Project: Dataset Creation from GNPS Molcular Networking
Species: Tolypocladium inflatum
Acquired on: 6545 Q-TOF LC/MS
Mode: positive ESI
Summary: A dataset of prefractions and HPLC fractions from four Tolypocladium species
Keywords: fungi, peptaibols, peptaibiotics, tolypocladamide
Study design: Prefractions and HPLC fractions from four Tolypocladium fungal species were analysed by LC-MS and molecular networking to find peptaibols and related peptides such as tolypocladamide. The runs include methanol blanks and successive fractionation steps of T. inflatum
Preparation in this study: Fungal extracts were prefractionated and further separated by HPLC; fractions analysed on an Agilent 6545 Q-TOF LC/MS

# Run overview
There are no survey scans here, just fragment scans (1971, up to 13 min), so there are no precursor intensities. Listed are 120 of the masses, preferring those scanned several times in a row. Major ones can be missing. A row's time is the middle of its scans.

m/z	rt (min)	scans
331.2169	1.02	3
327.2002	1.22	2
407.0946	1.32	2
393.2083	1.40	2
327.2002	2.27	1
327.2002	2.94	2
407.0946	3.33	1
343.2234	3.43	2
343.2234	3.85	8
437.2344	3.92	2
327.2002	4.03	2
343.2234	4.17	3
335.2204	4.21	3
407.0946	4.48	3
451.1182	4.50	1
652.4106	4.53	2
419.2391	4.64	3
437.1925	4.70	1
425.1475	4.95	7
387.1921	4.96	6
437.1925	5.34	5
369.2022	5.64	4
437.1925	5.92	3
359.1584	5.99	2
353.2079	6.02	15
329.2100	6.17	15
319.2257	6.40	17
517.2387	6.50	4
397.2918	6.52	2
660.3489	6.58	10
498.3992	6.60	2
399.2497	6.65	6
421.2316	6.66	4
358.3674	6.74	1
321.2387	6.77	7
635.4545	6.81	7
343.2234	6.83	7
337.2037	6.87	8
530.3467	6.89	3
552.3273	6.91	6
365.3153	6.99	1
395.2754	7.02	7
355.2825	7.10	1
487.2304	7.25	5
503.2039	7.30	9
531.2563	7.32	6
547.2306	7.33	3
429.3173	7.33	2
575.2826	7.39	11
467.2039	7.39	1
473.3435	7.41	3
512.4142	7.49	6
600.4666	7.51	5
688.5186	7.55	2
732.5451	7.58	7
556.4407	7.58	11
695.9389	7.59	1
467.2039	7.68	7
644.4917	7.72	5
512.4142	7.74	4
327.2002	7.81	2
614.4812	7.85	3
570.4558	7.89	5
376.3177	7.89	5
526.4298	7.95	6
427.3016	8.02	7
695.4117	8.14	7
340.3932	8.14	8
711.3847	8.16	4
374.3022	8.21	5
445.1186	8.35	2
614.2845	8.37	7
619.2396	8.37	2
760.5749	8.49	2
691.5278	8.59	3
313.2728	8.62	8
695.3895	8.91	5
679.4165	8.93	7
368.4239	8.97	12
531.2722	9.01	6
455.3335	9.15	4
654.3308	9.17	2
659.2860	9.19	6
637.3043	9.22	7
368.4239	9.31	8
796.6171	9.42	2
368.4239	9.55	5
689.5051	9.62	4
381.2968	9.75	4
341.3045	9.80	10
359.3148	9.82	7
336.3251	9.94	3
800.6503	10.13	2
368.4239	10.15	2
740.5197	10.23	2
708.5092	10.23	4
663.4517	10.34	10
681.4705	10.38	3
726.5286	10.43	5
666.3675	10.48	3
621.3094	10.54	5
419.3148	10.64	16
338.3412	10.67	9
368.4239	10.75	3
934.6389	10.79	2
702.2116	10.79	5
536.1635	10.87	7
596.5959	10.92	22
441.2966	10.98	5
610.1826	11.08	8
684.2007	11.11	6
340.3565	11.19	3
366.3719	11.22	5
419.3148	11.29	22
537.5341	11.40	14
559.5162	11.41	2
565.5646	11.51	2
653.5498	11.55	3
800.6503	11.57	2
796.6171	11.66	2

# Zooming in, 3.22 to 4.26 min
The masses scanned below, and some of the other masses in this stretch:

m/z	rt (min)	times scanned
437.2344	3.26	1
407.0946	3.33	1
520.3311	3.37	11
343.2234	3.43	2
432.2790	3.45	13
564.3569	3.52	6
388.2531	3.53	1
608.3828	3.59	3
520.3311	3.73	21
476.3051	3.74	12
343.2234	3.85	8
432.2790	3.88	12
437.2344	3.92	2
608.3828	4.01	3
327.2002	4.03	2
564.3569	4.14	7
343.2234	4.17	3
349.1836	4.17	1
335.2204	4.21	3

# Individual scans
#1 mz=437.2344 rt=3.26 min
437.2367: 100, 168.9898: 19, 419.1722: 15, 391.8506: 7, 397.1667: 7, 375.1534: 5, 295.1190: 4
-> Composition C18H38NaO10+; not identified further. This ion alone may not settle the call.

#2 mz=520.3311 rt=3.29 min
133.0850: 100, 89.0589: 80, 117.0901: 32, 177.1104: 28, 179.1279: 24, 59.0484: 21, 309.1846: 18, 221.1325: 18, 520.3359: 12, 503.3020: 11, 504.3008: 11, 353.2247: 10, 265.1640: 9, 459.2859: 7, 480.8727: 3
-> Best structure, with high confidence: undecaethylene glycol, OCCOCCOCCOCCOCCOCCOCCOCCOCCOCCOCCO (C22H46O12, [M+NH4]+).
Ranked candidates for C22H46O12 [M+NH4]+:
undecaethylene glycol, OCCOCCOCCOCCOCCOCCOCCOCCOCCOCCOCCO 91%
not listed 9%
Annotated peaks:
520.3359 = precursor
504.3008 = C21H46NO12+ (loss of CH4)
265.1640 = C12H25O6+
221.1325 = C17H17+
179.1279 = C8H19O4+
133.0850 = C6H13O3+
117.0901 = C6H13O2+
89.0589 = C4H9O2+
59.0484 = C3H7O+

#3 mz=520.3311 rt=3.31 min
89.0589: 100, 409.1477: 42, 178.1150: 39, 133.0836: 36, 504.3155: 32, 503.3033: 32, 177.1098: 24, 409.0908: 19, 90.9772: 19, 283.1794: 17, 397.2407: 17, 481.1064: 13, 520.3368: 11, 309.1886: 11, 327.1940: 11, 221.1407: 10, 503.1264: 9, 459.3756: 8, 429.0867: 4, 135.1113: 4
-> [M+NH4]+ of C22H46O12, probably undecaethylene glycol, OCCOCCOCCOCCOCCOCCOCCOCCOCCOCCOCCO. Much of the strong signal is not assigned to this ion.

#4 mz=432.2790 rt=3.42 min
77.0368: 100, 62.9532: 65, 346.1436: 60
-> Composition C18H42NO10+; not identified further. A better scan would help confirm this. Much of the strong signal is not assigned to this ion.

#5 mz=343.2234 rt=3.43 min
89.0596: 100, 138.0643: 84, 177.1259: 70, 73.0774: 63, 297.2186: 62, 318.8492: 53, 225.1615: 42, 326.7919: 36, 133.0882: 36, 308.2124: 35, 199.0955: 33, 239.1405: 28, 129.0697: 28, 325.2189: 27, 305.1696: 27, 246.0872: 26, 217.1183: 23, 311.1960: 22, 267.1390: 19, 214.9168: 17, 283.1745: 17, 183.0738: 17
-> Mass differences fit CH4O to 311.1960, CH2O2 to 297.2186. Low-mass fragments fit 129.0697 C10H9+, 89.0596 C4H9O2+. Commonly read as 89.0596 (polyethylene glycol unit), though other structures fit.

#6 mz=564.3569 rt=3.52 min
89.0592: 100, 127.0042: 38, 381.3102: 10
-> Tentatively dodecaethylene glycol, OCCOCCOCCOCCOCCOCCOCCOCCOCCOCCOCCOCCO (C24H50O13, [M+NH4]+).
Ranked candidates for C24H50O13 [M+NH4]+:
dodecaethylene glycol, OCCOCCOCCOCCOCCOCCOCCOCCOCCOCCOCCOCCO 65%
not listed 35%
Annotated peaks:
89.0592 = C4H9O2+

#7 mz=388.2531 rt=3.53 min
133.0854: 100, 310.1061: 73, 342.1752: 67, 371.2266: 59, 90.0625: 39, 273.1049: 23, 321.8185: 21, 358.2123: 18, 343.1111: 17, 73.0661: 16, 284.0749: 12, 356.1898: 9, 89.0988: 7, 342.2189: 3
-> Composition C16H38NO9+; not identified further. A better scan would help confirm this. Much of the strong signal is not assigned to this ion.

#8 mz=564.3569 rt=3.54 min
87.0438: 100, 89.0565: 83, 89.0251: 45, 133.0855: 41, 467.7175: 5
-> Composition C24H54NO13+; not identified further. Class: Organooxygen compounds.
Annotated peaks:
133.0855 = C6H13O3+
87.0438 = C4H7O2+

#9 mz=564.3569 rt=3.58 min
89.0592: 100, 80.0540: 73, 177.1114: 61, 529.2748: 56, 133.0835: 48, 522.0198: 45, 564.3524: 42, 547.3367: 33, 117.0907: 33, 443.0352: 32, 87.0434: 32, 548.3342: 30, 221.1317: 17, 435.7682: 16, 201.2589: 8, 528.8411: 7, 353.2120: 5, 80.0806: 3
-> [M+NH4]+ of C24H50O13, probably dodecaethylene glycol, OCCOCCOCCOCCOCCOCCOCCOCCOCCOCCOCCOCCO.

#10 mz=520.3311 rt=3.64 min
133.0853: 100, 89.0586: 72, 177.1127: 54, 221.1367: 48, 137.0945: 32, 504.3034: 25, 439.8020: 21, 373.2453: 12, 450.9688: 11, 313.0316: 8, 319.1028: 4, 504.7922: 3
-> Composition C22H50NO12+; not identified further.
Annotated peaks:
504.3034 = C21H46NO12+ (loss of CH4)
221.1367 = C10H21O5+
177.1127 = C8H17O4+
133.0853 = C6H13O3+
89.0586 = C4H9O2+

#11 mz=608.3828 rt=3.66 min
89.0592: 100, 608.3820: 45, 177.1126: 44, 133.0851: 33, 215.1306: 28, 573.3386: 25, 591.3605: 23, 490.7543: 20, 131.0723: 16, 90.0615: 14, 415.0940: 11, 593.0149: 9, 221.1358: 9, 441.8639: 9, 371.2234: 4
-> Composition C26H58NO14+; not identified further.
Annotated peaks:
608.3820 = precursor
591.3605 = C26H55O14+ (loss of NH3)
215.1306 = C14H17NO+•
177.1126 = C8H17O4+
133.0851 = C6H13O3+
89.0592 = C4H9O2+

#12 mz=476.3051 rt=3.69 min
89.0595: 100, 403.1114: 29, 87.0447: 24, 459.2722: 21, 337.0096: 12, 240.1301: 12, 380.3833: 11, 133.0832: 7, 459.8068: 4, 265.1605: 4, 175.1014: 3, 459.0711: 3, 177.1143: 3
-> Best structure, with high confidence: decaethylene glycol, OCCOCCOCCOCCOCCOCCOCCOCCOCCOCCO (C20H42O11, [M+NH4]+).
Ranked candidates for C20H42O11 [M+NH4]+:
decaethylene glycol, OCCOCCOCCOCCOCCOCCOCCOCCOCCOCCO 90%
not listed 10%
Annotated peaks:
89.0595 = C4H9O2+
87.0447 = C4H7O2+

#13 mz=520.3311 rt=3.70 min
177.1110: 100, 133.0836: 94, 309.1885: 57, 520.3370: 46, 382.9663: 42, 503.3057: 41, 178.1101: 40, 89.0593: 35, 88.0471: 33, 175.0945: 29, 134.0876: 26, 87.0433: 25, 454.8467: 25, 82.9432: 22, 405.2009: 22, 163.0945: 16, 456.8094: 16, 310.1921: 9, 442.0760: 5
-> [M+NH4]+ of C22H46O12, probably undecaethylene glycol, OCCOCCOCCOCCOCCOCCOCCOCCOCCOCCOCCO. Much of the strong signal is not assigned to this ion.

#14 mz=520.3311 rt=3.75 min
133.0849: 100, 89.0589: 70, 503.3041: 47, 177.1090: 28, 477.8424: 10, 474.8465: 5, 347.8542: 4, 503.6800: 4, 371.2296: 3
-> Best structure, with high confidence: undecaethylene glycol, OCCOCCOCCOCCOCCOCCOCCOCCOCCOCCOCCO (C22H46O12, [M+NH4]+).
Ranked candidates for C22H46O12 [M+NH4]+:
undecaethylene glycol, OCCOCCOCCOCCOCCOCCOCCOCCOCCOCCOCCO 93%
not listed 7%
Annotated peaks:
503.3041 = C22H47O12+ (loss of NH3)
133.0849 = C6H13O3+
89.0589 = C4H9O2+

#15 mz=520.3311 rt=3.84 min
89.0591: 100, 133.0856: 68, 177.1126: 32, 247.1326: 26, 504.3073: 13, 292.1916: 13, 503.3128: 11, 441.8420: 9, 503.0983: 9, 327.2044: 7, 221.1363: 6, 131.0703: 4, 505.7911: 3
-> [M+NH4]+ of C22H46O12. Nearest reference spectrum undecaethylene glycol, OCCOCCOCCOCCOCCOCCOCCOCCOCCOCCOCCO; the fit is partial, so an isomer is as likely.
Annotated peaks:
177.1126 = C8H17O4+
133.0856 = C6H13O3+
131.0703 = C6H11O3+
89.0591 = C4H9O2+

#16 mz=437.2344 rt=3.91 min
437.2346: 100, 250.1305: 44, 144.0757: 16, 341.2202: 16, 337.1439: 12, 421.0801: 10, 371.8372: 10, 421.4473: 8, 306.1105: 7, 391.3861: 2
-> Tentative composition C18H38NaO10+. This ion alone may not settle the call.

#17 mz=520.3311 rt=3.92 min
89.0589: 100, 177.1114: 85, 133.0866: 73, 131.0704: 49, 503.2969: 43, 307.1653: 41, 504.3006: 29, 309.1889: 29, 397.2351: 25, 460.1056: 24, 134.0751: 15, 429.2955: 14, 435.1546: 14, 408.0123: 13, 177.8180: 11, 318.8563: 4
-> Composition C22H50NO12+; not identified further.
Annotated peaks:
504.3006 = C21H46NO12+ (loss of CH4)
177.1114 = C8H17O4+
133.0866 = C6H13O3+
131.0704 = C6H11O3+
89.0589 = C4H9O2+

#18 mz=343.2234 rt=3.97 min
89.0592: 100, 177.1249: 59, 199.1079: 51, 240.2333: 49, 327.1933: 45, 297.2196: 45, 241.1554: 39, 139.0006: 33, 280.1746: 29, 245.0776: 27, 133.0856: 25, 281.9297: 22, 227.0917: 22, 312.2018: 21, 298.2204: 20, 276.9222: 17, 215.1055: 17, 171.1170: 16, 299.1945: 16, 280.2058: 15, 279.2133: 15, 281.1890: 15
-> Tentative composition C20H32NaO3+. A better scan would help confirm this.
Annotated peaks:
327.1933 = C19H28NaO3+ (loss of CH4)
297.2196 = C19H30NaO+ (loss of CH2O2)
241.1554 = C15H22NaO+ (loss of C5H10O2)
199.1079 = C12H16NaO+ (loss of C8H16O2)
177.1249 = C10H18NaO+ (loss of C10H14O2)
171.1170 = C13H15+

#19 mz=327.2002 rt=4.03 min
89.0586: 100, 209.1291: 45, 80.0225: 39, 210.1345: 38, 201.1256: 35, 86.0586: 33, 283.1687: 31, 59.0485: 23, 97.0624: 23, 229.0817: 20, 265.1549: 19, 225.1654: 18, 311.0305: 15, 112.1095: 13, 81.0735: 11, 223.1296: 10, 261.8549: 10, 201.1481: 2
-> Best structure, with high confidence: heptaethylene glycol, OCCOCCOCCOCCOCCOCCOCCO (C14H30O8, [M+H]+). Much of the strong signal is not assigned to this ion.

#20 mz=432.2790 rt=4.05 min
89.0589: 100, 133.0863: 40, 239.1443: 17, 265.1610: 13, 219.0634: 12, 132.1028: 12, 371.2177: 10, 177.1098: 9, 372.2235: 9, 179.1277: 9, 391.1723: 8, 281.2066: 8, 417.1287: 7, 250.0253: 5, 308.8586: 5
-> Tentative composition C18H42NO10+. A better scan would help confirm this.
Annotated peaks:
372.2235 = C15H34NO9+ (loss of C3H8O)
179.1277 = C8H19O4+
133.0863 = C6H13O3+
89.0589 = C4H9O2+

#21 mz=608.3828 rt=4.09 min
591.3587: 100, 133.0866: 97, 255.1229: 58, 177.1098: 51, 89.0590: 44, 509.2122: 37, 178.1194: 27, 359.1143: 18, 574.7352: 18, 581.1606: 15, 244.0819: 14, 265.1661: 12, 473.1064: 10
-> Likely HO-PEG13-OH, OCCOCCOCCOCCOCCOCCOCCOCCOCCOCCOCCOCCOCCO or a close isomer (C26H54O14, [M+NH4]+).
Ranked candidates for C26H54O14 [M+NH4]+:
HO-PEG13-OH, OCCOCCOCCOCCOCCOCCOCCOCCOCCOCCOCCOCCOCCO 35%
not listed 65%
Annotated peaks:
591.3587 = C26H55O14+ (loss of NH3)
265.1661 = C15H23NO3+•
255.1229 = C13H19O5+
244.0819 = C10H14NO6+
133.0866 = C6H13O3+
89.0590 = C4H9O2+

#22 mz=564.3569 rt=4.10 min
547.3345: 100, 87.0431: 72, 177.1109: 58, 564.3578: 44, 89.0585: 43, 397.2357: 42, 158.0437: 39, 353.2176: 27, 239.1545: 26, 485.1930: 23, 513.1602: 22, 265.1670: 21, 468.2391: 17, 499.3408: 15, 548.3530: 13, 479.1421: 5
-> Tentative composition C24H54NO13+.
Annotated peaks:
564.3578 = precursor
547.3345 = C24H51O13+ (loss of NH3)
265.1670 = C15H23NO3+•
177.1109 = C8H17O4+
158.0437 = C6H8NO4+
87.0431 = C4H7O2+

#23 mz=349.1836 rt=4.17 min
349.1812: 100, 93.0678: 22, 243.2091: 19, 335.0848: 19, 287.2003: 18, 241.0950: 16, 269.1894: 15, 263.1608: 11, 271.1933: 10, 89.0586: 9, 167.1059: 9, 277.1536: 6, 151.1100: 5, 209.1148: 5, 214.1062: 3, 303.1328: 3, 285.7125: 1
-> Tentative composition C14H30NaO8+. This ion alone may not settle the call.

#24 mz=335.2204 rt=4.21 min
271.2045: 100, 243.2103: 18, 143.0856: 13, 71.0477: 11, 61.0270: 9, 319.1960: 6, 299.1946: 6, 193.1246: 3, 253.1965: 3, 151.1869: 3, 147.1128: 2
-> Composition C20H31O4+; not identified further.
Annotated peaks:
271.2045 = C19H27O+ (loss of CH2O2 + H2O)
243.2103 = C18H27+ (loss of C2H4O4)
143.0856 = C11H11+ (loss of C9H20O4)

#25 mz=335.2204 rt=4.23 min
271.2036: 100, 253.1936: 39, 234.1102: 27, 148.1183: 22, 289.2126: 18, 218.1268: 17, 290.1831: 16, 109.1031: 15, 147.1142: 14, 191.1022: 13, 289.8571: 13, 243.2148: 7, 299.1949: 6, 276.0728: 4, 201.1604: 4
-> Composition C20H31O4+; not identified further.

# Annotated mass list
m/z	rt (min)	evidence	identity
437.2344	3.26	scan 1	probably C18H38NaO10+
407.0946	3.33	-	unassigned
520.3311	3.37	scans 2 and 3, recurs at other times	undecaethylene glycol, C22H46O12 [M+NH4]+, usually a lab contaminant (perhaps background, or a peak's tail)
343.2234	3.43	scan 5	unassigned
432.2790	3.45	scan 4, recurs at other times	probably C18H42NO10+ (the spectrum may be mixed) (perhaps background, or a peak's tail)
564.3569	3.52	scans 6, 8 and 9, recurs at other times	likely dodecaethylene glycol, C24H50O13 [M+NH4]+, usually a lab contaminant (perhaps background, or a peak's tail)
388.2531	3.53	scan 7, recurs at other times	probably C16H38NO9+ (the spectrum may be mixed) (perhaps background, or a peak's tail)
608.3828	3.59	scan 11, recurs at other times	C26H58NO14+ (perhaps background, or a peak's tail)
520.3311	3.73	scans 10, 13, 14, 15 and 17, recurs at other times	likely undecaethylene glycol, C22H46O12 [M+NH4]+ (the spectrum may be mixed), usually a lab contaminant (perhaps background, or a peak's tail)
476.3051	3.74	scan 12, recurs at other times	decaethylene glycol, C20H42O11 [M+NH4]+, usually a lab contaminant (perhaps background, or a peak's tail)
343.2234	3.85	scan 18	tentatively C20H32NaO3+
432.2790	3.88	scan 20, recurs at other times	tentatively C18H42NO10+ (perhaps background, or a peak's tail)
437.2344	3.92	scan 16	tentatively C18H38NaO10+
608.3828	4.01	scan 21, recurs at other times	likely HO-PEG13-OH or an isomer, C26H54O14 [M+NH4]+, usually a lab contaminant (perhaps background, or a peak's tail)
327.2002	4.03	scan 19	likely heptaethylene glycol, C14H30O8 [M+H]+ (the spectrum may be mixed), usually a lab contaminant
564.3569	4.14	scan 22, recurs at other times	tentatively C24H54NO13+ (perhaps background, or a peak's tail)
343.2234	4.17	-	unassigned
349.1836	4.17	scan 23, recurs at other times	tentatively C14H30NaO8+ (perhaps background, or a peak's tail)
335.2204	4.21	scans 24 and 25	C20H31O4+